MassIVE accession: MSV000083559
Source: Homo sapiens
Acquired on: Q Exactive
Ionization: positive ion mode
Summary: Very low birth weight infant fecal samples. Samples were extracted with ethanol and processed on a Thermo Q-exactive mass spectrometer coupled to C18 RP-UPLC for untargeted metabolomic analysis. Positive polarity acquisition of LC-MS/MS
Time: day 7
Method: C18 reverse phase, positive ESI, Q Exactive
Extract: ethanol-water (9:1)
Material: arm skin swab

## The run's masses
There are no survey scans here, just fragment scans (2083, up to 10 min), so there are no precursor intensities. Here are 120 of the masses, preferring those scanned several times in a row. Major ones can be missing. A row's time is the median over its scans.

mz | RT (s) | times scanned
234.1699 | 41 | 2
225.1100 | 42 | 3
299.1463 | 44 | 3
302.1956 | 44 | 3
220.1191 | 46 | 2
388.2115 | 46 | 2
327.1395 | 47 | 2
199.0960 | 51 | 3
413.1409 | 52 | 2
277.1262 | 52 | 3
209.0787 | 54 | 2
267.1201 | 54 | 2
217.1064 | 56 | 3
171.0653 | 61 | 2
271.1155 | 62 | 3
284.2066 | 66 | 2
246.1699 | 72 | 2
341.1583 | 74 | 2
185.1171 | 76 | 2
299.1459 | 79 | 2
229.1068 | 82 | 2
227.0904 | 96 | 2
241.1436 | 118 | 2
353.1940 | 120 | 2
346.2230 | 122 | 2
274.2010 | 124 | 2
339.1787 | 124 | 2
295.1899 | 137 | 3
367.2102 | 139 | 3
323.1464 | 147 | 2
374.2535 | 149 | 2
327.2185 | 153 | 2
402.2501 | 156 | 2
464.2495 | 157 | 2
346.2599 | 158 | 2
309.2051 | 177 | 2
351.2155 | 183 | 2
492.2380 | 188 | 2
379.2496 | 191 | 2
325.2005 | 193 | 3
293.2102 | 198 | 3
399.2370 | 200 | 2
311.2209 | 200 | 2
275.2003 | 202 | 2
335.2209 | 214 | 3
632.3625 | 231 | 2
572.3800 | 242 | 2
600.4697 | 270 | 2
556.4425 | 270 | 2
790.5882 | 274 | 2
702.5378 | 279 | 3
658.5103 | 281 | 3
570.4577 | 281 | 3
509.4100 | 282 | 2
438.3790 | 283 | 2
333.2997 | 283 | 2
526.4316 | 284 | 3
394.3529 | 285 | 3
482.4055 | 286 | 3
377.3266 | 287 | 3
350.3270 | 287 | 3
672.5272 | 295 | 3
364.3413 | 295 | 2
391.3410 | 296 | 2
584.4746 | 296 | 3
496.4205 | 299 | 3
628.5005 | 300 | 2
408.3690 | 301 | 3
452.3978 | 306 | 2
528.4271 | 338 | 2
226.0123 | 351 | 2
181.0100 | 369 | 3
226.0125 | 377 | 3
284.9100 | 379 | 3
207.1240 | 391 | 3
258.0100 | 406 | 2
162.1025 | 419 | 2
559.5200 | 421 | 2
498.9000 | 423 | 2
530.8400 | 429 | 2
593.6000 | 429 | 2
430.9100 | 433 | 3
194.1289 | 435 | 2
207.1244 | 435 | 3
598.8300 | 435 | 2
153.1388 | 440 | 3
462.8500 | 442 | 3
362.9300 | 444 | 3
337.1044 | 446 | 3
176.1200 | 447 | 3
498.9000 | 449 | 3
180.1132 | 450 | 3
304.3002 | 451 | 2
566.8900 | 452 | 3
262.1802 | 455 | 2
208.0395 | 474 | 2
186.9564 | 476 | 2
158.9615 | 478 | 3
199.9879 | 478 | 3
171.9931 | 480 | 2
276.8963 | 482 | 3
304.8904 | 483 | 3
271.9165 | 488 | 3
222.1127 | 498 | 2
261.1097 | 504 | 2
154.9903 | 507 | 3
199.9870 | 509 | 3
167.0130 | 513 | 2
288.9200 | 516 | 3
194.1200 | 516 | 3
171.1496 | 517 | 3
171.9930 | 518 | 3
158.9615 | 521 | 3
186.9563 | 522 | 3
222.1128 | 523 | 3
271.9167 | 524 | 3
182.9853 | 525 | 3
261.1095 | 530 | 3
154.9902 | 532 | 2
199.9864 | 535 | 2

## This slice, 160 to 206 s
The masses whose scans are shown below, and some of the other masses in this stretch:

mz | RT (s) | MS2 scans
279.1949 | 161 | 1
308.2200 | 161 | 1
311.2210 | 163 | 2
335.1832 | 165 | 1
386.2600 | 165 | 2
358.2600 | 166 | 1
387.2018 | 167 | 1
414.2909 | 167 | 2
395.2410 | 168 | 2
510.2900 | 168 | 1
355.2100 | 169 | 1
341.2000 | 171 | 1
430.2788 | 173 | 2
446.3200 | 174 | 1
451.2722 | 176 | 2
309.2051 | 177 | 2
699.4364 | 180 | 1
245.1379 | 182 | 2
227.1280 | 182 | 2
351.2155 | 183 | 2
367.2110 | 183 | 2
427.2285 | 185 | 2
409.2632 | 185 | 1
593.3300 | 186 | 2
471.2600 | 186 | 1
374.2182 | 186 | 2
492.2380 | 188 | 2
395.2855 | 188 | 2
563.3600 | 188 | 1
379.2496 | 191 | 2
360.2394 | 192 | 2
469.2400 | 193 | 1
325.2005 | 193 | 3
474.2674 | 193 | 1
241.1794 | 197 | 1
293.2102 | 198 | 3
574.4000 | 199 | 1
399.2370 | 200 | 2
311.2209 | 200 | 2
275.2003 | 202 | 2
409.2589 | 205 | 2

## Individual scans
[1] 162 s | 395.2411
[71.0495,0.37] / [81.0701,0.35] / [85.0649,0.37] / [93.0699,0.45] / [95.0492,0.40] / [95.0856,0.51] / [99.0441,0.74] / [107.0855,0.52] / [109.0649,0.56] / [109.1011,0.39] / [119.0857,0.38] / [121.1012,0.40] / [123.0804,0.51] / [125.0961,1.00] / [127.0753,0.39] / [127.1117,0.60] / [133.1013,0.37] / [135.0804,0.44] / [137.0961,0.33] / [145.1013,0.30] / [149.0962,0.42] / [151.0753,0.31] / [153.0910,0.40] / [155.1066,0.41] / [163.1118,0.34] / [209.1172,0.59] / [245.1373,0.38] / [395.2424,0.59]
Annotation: Ion formula probably C22H35O6+.
Fragment ions:
395.2424 C22H35O6+ precursor
245.1373 C12H21O5+
209.1172 C12H17O3+
163.1118 C11H15O+
155.1066 C9H15O2+
153.0910 C9H13O2+
151.0753 C9H11O2+
149.0962 C10H13O+
145.1013 C11H13+
137.0961 C9H13O+
135.0804 C9H11O+
133.1013 C10H13+
127.1117 C8H15O+
127.0753 C7H11O2+
119.0857 C9H11+
109.1011 C8H13+
109.0649 C7H9O+
107.0855 C8H11+
99.0441 C5H7O2+
95.0856 C7H11+
95.0492 C6H7O+
93.0699 C7H9+
85.0649 C5H9O+
81.0701 C6H9+
71.0495 C4H7O+

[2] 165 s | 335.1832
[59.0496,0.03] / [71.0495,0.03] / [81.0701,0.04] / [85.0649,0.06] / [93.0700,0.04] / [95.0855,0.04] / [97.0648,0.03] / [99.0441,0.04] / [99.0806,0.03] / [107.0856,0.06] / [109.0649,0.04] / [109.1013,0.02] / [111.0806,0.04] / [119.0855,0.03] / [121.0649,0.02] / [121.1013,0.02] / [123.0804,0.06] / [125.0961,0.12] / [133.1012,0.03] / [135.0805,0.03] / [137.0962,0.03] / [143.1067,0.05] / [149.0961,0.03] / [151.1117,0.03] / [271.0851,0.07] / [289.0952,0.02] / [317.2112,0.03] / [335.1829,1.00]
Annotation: Ion formula probably C17H28NaO5+. A better scan would help confirm this.
Fragment ions:
335.1829 C17H28NaO5+ precursor
151.1117 C10H15O+
149.0961 C10H13O+
143.1067 C8H15O2+
137.0962 C9H13O+
135.0805 C9H11O+
133.1012 C10H13+
121.0649 C8H9O+
119.0855 C9H11+
111.0806 C7H11O+
109.1013 C8H13+
109.0649 C7H9O+
107.0856 C8H11+
99.0806 C6H11O+
99.0441 C5H7O2+
97.0648 C6H9O+
95.0855 C7H11+
93.0700 C7H9+
85.0649 C5H9O+
81.0701 C6H9+
71.0495 C4H7O+
59.0496 C3H7O+
Possible structures for C17H28O5 [M+Na]+ (probability):
0.06 Arteether, CCOC1OC2OC3(C)CCC4C(C)CCC(C1C)C24OO3
0.04 C=CCC1(C)C2OC(C)(C)OC2OC1(C)C1COC(C)(C)O1
0.90 other

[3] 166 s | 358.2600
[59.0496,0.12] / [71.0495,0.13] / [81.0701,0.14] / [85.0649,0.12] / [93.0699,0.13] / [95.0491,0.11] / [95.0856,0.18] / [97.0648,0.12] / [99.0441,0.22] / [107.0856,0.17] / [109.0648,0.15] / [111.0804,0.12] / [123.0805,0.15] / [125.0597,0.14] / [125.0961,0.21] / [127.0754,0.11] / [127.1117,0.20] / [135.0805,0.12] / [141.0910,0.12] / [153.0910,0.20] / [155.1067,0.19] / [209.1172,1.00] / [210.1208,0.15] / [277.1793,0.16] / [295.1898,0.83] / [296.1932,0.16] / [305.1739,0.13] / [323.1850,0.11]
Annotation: C19H36NO5+; most likely C19H32O5 as [M+NH4]+. No structure assigned. A better scan would help confirm this.
Fragment ions:
295.1898 C17H27O4+
277.1793 C17H25O3+
155.1067 C9H15O2+
153.0910 C9H13O2+
141.0910 C8H13O2+
135.0805 C9H11O+
127.1117 C8H15O+
127.0754 C7H11O2+
125.0597 C7H9O2+
111.0804 C7H11O+
109.0648 C7H9O+
107.0856 C8H11+
99.0441 C5H7O2+
97.0648 C6H9O+
95.0856 C7H11+
95.0491 C6H7O+
93.0699 C7H9+
85.0649 C5H9O+
81.0701 C6H9+
71.0495 C4H7O+
59.0496 C3H7O+

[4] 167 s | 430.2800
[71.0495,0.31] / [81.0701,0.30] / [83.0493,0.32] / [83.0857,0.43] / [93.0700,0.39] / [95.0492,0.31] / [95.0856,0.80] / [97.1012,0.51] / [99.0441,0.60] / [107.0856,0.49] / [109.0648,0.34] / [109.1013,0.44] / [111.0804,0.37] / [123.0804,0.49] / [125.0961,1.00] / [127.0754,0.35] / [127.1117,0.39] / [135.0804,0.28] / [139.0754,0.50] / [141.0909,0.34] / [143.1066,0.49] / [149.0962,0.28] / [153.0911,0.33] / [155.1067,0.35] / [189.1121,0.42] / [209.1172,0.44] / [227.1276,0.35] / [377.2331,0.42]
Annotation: C22H40NO7+; most likely C22H36O7 as [M+NH4]+. No structure assigned.
Fragment ions:
377.2331 C22H33O5+ (2 H2O + NH3 lost)
227.1276 C12H19O4+
209.1172 C12H17O3+
189.1121 C9H17O4+
155.1067 C9H15O2+
153.0911 C9H13O2+
149.0962 C10H13O+
143.1066 C8H15O2+
141.0909 C8H13O2+
139.0754 C8H11O2+
135.0804 C9H11O+
127.1117 C8H15O+
127.0754 C7H11O2+
111.0804 C7H11O+
109.1013 C8H13+
109.0648 C7H9O+
107.0856 C8H11+
99.0441 C5H7O2+
97.1012 C7H13+
95.0856 C7H11+
95.0492 C6H7O+
93.0700 C7H9+
83.0857 C6H11+
83.0493 C5H7O+
81.0701 C6H9+
71.0495 C4H7O+

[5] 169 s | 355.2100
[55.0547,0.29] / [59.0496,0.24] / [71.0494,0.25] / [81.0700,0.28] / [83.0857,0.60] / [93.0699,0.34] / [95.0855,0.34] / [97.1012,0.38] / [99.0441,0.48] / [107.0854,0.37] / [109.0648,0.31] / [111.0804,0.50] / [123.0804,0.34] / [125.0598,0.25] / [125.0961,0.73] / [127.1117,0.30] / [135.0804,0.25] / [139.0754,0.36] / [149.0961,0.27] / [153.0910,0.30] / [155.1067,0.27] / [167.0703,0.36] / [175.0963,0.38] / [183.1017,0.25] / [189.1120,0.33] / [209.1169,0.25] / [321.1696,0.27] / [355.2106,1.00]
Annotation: Ion formula probably C19H31O6+.
Fragment ions:
355.2106 C19H31O6+ precursor
321.1696 C18H25O5+
209.1169 C12H17O3+
189.1120 C9H17O4+
183.1017 C10H15O3+
175.0963 C8H15O4+
167.0703 C9H11O3+
155.1067 C9H15O2+
153.0910 C9H13O2+
149.0961 C10H13O+
139.0754 C8H11O2+
135.0804 C9H11O+
127.1117 C8H15O+
125.0598 C7H9O2+
111.0804 C7H11O+
109.0648 C7H9O+
107.0854 C8H11+
99.0441 C5H7O2+
97.1012 C7H13+
95.0855 C7H11+
93.0699 C7H9+
83.0857 C6H11+
81.0700 C6H9+
71.0494 C4H7O+
59.0496 C3H7O+
55.0547 C4H7+

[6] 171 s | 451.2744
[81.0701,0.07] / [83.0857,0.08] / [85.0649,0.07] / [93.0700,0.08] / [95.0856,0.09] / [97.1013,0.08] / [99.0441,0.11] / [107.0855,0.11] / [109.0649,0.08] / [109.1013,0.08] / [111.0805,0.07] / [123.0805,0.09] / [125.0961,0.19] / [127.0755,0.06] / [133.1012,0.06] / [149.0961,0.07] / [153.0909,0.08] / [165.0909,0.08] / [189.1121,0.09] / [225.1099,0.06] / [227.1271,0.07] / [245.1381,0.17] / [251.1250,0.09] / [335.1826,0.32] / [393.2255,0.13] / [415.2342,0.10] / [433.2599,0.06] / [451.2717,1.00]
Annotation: Ion formula probably C21H40NO9+. The selected precursor is its M+1 isotope peak.

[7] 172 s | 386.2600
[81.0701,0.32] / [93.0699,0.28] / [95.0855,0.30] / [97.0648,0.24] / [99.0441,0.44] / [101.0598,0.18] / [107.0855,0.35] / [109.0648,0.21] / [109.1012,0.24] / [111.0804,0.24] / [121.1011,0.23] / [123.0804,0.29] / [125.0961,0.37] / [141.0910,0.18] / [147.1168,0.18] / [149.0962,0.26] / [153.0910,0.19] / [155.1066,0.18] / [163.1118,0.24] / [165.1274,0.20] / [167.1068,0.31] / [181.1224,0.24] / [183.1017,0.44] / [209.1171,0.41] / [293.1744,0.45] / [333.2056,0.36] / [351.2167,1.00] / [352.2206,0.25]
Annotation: By mass alone: 147.1168 C11H15+, 109.1012 C8H13+, 107.0855 C8H11+, 95.0855 C7H11+, 93.0699 C7H9+, 81.0701 C6H9+. Formula: undetermined. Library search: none.

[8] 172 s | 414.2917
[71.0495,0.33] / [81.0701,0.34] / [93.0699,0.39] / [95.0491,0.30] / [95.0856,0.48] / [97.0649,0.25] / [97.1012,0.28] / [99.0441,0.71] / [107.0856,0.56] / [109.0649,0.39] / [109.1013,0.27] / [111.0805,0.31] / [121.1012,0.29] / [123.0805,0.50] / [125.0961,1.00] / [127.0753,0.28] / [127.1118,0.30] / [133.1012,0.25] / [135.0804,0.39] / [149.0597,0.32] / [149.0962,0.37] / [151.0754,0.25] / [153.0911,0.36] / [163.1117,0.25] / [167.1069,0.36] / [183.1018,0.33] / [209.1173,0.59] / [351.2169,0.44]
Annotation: By mass alone: 133.1012 C10H13+, 109.1013 C8H13+, 107.0856 C8H11+, 97.1012 C7H13+, 95.0856 C7H11+, 93.0699 C7H9+, 81.0701 C6H9+. Formula: undetermined. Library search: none.

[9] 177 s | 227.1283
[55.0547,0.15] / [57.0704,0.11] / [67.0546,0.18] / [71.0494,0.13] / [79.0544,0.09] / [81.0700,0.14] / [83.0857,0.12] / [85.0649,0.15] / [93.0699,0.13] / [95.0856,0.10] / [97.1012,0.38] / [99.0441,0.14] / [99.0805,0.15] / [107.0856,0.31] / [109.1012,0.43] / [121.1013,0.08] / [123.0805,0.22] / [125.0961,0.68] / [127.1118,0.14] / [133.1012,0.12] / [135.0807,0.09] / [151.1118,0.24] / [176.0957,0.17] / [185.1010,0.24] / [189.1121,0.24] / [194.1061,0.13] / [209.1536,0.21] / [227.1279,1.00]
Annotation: C12H19O4+; most likely C12H18O4 as [M+H]+. No structure assigned.
Fragment ions:
227.1279 C12H19O4+ precursor
189.1121 C9H17O4+ (C3H2 lost)
151.1118 C10H15O+ (C2H4O3 lost)
135.0807 C9H11O+ (C3H8O3 lost)
133.1012 C10H13+ (C2H6O4 lost)
127.1118 C8H15O+
109.1012 C8H13+
107.0856 C8H11+
99.0805 C6H11O+
99.0441 C5H7O2+
97.1012 C7H13+
95.0856 C7H11+
93.0699 C7H9+
85.0649 C5H9O+
83.0857 C6H11+
81.0700 C6H9+
79.0544 C6H7+
71.0494 C4H7O+
67.0546 C5H7+
57.0704 C4H9+
55.0547 C4H7+

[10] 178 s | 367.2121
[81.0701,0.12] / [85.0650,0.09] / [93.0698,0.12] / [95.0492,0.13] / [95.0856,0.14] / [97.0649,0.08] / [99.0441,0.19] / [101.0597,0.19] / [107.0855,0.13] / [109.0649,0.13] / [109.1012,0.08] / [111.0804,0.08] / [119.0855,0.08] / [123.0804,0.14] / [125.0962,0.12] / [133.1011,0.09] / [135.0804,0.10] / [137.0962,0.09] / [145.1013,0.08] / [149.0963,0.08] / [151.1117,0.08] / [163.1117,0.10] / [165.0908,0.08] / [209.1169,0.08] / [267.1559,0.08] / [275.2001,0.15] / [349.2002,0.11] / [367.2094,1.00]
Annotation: Ion formula probably C20H31O6+.
Fragment ions:
367.2094 C20H31O6+ precursor
349.2002 C20H29O5+ (H2O lost)
275.2001 C18H27O2+ (C2H4O4 lost)
209.1169 C12H17O3+
165.0908 C10H13O2+
163.1117 C11H15O+
151.1117 C10H15O+
149.0963 C10H13O+
145.1013 C11H13+
137.0962 C9H13O+
135.0804 C9H11O+
133.1011 C10H13+
119.0855 C9H11+
111.0804 C7H11O+
109.1012 C8H13+
109.0649 C7H9O+
107.0855 C8H11+
101.0597 C5H9O2+
99.0441 C5H7O2+
97.0649 C6H9O+
95.0856 C7H11+
95.0492 C6H7O+
93.0698 C7H9+
85.0650 C5H9O+
81.0701 C6H9+

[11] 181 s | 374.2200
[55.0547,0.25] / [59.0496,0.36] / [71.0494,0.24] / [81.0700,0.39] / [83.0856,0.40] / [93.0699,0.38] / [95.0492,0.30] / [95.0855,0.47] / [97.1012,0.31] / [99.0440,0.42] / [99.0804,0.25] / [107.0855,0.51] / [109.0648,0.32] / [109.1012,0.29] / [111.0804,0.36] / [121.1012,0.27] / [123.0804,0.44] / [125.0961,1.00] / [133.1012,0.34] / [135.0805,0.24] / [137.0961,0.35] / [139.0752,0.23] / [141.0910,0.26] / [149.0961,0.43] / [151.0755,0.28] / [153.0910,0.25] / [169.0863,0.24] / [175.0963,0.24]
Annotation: Ion formula probably C18H32NO7+. A better scan would help confirm this.
Fragment ions:
175.0963 C8H15O4+
169.0863 C9H13O3+
153.0910 C9H13O2+
151.0755 C9H11O2+
149.0961 C10H13O+
141.0910 C8H13O2+
139.0752 C8H11O2+
137.0961 C9H13O+
135.0805 C9H11O+
133.1012 C10H13+
111.0804 C7H11O+
109.1012 C8H13+
109.0648 C7H9O+
107.0855 C8H11+
99.0804 C6H11O+
99.0440 C5H7O2+
97.1012 C7H13+
95.0855 C7H11+
95.0492 C6H7O+
93.0699 C7H9+
83.0856 C6H11+
81.0700 C6H9+
71.0494 C4H7O+
59.0496 C3H7O+
55.0547 C4H7+

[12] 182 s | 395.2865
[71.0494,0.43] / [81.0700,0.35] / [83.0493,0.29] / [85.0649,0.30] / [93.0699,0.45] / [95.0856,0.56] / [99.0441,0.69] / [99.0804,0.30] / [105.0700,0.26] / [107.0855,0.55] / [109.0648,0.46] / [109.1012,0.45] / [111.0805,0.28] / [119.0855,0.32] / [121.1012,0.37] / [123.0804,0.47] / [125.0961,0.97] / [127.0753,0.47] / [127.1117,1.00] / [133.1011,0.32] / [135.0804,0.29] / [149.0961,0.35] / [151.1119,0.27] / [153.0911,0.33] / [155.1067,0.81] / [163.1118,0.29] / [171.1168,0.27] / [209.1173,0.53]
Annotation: By mass alone: 171.1168 C13H15+, 133.1011 C10H13+, 119.0855 C9H11+, 109.1012 C8H13+, 107.0855 C8H11+, 105.0700 C8H9+, 95.0856 C7H11+, 93.0699 C7H9+, 81.0700 C6H9+. Formula: undetermined. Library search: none.

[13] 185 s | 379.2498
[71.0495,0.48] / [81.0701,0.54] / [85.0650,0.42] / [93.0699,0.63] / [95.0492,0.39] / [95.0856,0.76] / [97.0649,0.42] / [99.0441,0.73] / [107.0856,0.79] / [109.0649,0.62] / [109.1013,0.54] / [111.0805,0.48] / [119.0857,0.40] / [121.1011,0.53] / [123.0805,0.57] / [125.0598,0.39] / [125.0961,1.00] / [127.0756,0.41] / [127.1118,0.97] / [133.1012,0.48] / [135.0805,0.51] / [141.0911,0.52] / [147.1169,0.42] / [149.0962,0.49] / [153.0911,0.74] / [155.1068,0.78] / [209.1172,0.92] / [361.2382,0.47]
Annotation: C22H35O5+; most likely C22H34O5 as [M+H]+. No structure assigned.
Fragment ions:
361.2382 C22H33O4+ (H2O lost)
209.1172 C12H17O3+
155.1068 C9H15O2+
153.0911 C9H13O2+
149.0962 C10H13O+
147.1169 C11H15+
141.0911 C8H13O2+
135.0805 C9H11O+
133.1012 C10H13+
127.1118 C8H15O+
127.0756 C7H11O2+
125.0598 C7H9O2+
119.0857 C9H11+
111.0805 C7H11O+
109.1013 C8H13+
109.0649 C7H9O+
107.0856 C8H11+
99.0441 C5H7O2+
97.0649 C6H9O+
95.0856 C7H11+
95.0492 C6H7O+
93.0699 C7H9+
85.0650 C5H9O+
81.0701 C6H9+
71.0495 C4H7O+

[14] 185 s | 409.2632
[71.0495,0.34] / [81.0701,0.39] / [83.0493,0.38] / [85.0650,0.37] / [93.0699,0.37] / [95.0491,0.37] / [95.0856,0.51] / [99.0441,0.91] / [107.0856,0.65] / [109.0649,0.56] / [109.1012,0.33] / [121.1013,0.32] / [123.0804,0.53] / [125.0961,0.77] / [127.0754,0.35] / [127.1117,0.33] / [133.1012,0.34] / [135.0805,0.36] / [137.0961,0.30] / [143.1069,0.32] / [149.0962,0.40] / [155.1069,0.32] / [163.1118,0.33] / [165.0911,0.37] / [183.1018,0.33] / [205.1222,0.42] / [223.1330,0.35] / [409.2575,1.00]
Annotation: By mass alone: 133.1012 C10H13+, 109.1012 C8H13+, 107.0856 C8H11+, 95.0856 C7H11+, 93.0699 C7H9+, 81.0701 C6H9+. Ranked ion formulas (unconfirmed): C20H41O6S+, score 0.37. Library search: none.

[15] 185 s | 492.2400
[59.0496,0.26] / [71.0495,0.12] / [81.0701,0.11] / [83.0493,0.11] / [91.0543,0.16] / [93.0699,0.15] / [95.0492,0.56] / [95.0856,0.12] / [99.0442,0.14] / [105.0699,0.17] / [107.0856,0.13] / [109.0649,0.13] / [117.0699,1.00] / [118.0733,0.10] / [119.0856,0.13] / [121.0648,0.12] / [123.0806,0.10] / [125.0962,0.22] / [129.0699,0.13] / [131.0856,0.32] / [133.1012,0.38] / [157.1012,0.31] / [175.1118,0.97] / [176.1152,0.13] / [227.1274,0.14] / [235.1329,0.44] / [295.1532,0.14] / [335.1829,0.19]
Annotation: C22H38NO11+; most likely C22H34O11 as [M+NH4]+. No structure assigned. A better scan would help confirm this.
Fragment ions:
295.1532 C16H23O5+
235.1329 C14H19O3+
227.1274 C12H19O4+
175.1118 C12H15O+
157.1012 C12H13+
133.1012 C10H13+
131.0856 C10H11+
129.0699 C10H9+
121.0648 C8H9O+
119.0856 C9H11+
117.0699 C9H9+
109.0649 C7H9O+
107.0856 C8H11+
105.0699 C8H9+
99.0442 C5H7O2+
95.0856 C7H11+
95.0492 C6H7O+
93.0699 C7H9+
91.0543 C7H7+
83.0493 C5H7O+
81.0701 C6H9+
71.0495 C4H7O+
59.0496 C3H7O+

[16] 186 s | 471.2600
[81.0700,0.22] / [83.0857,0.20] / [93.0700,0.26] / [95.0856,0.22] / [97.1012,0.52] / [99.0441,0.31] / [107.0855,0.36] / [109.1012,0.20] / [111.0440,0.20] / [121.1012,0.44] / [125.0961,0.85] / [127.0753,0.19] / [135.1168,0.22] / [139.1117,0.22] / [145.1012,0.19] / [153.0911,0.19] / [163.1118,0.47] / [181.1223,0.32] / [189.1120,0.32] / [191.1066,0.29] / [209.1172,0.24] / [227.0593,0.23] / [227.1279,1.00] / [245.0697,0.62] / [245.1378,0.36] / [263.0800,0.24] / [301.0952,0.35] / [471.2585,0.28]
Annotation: Ion formula probably C24H39O9+.
Fragment ions:
471.2585 C24H39O9+ precursor
245.1378 C12H21O5+
227.1279 C12H19O4+
209.1172 C12H17O3+
191.1066 C12H15O2+
189.1120 C9H17O4+
181.1223 C11H17O2+
163.1118 C11H15O+
153.0911 C9H13O2+
145.1012 C11H13+
139.1117 C9H15O+
135.1168 C10H15+
127.0753 C7H11O2+
111.0440 C6H7O2+
109.1012 C8H13+
107.0855 C8H11+
99.0441 C5H7O2+
97.1012 C7H13+
95.0856 C7H11+
93.0700 C7H9+
83.0857 C6H11+
81.0700 C6H9+

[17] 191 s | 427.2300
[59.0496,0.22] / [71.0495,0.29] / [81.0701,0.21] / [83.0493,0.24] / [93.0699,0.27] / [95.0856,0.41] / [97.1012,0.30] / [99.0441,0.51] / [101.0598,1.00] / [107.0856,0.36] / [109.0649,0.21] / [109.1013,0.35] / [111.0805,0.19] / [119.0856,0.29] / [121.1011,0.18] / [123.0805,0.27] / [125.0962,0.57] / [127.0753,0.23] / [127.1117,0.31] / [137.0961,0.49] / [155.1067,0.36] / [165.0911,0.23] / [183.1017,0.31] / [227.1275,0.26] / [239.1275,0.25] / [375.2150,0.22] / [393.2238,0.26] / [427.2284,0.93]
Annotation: Ion formula probably C20H36NaO8+. Another ion of the same compound would help confirm this.
Fragment ions:
427.2284 C20H36NaO8+ precursor
239.1275 C13H19O4+
227.1275 C12H19O4+
183.1017 C10H15O3+
165.0911 C10H13O2+
155.1067 C9H15O2+
137.0961 C9H13O+
127.1117 C8H15O+
127.0753 C7H11O2+
119.0856 C9H11+
111.0805 C7H11O+
109.1013 C8H13+
109.0649 C7H9O+
107.0856 C8H11+
101.0598 C5H9O2+
99.0441 C5H7O2+
97.1012 C7H13+
95.0856 C7H11+
93.0699 C7H9+
83.0493 C5H7O+
81.0701 C6H9+
71.0495 C4H7O+
59.0496 C3H7O+

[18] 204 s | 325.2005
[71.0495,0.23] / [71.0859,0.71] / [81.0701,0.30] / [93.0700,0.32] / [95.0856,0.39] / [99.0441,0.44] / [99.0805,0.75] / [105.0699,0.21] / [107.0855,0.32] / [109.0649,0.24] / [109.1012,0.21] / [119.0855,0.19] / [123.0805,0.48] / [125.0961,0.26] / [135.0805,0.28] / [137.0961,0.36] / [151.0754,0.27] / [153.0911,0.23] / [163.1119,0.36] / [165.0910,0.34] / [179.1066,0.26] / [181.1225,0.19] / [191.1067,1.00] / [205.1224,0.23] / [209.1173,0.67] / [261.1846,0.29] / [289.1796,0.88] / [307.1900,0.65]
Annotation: A weak lead: FA 18:4;O3, C18H28O5, [M+H]+.
Fragment ions:
307.1900 C18H27O4+ (H2O lost)
289.1796 C18H25O3+ (2 H2O lost)
261.1846 C17H25O2+ (CH2O2 + H2O lost)
209.1173 C12H17O3+
205.1224 C13H17O2+
191.1067 C12H15O2+
181.1225 C11H17O2+
179.1066 C11H15O2+
165.0910 C10H13O2+
163.1119 C11H15O+
153.0911 C9H13O2+
151.0754 C9H11O2+
137.0961 C9H13O+
135.0805 C9H11O+
119.0855 C9H11+
109.1012 C8H13+
109.0649 C7H9O+
107.0855 C8H11+
105.0699 C8H9+
99.0805 C6H11O+
99.0441 C5H7O2+
95.0856 C7H11+
93.0700 C7H9+
81.0701 C6H9+
71.0859 C5H11+
71.0495 C4H7O+

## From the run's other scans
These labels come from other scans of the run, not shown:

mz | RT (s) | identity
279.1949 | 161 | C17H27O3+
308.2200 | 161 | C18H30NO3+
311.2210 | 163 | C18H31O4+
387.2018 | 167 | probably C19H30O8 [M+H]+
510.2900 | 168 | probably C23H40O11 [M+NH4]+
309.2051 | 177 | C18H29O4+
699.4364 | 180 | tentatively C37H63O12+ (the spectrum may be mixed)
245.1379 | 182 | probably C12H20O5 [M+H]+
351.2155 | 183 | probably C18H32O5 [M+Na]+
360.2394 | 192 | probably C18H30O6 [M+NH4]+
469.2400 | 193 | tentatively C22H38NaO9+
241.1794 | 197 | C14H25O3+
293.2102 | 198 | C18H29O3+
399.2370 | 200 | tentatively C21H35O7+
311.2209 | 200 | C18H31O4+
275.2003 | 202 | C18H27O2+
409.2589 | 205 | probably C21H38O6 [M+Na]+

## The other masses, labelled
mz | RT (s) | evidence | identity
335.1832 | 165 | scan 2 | tentatively C17H28NaO5+
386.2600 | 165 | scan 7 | unassigned
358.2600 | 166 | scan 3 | probably C19H32O5 [M+NH4]+
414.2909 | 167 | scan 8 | unassigned
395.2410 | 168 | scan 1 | tentatively C22H35O6+
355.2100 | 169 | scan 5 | tentatively C19H31O6+
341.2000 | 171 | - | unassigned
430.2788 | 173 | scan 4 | probably C22H36O7 [M+NH4]+
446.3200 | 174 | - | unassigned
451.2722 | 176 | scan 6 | perhaps an isotope peak of C21H40NO9+
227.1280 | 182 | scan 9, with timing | probably [M+H-H2O]+ of the molecule that gives 245.1379 (C12H20O5)
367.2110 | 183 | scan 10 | tentatively C20H31O6+
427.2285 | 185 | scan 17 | tentatively C20H36NaO8+
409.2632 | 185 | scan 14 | unassigned
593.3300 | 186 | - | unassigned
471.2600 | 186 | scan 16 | tentatively C24H39O9+
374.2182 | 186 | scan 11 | tentatively C18H32NO7+
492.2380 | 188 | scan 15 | probably C22H34O11 [M+NH4]+
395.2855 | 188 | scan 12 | unassigned
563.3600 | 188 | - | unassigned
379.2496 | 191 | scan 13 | probably C22H34O5 [M+H]+
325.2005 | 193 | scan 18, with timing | tentatively FA 18:4;O3, C18H28O5 [M+H]+, though it may just be [M+H-H2O]+ of the molecule that gives 360.2394 (C18H30O6)
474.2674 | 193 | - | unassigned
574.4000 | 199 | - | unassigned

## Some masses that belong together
- At 182 s, 2 masses probably come from one molecule, C12H20O5: 245.1379 [M+H]+ and 227.1280 [M+H-H2O]+.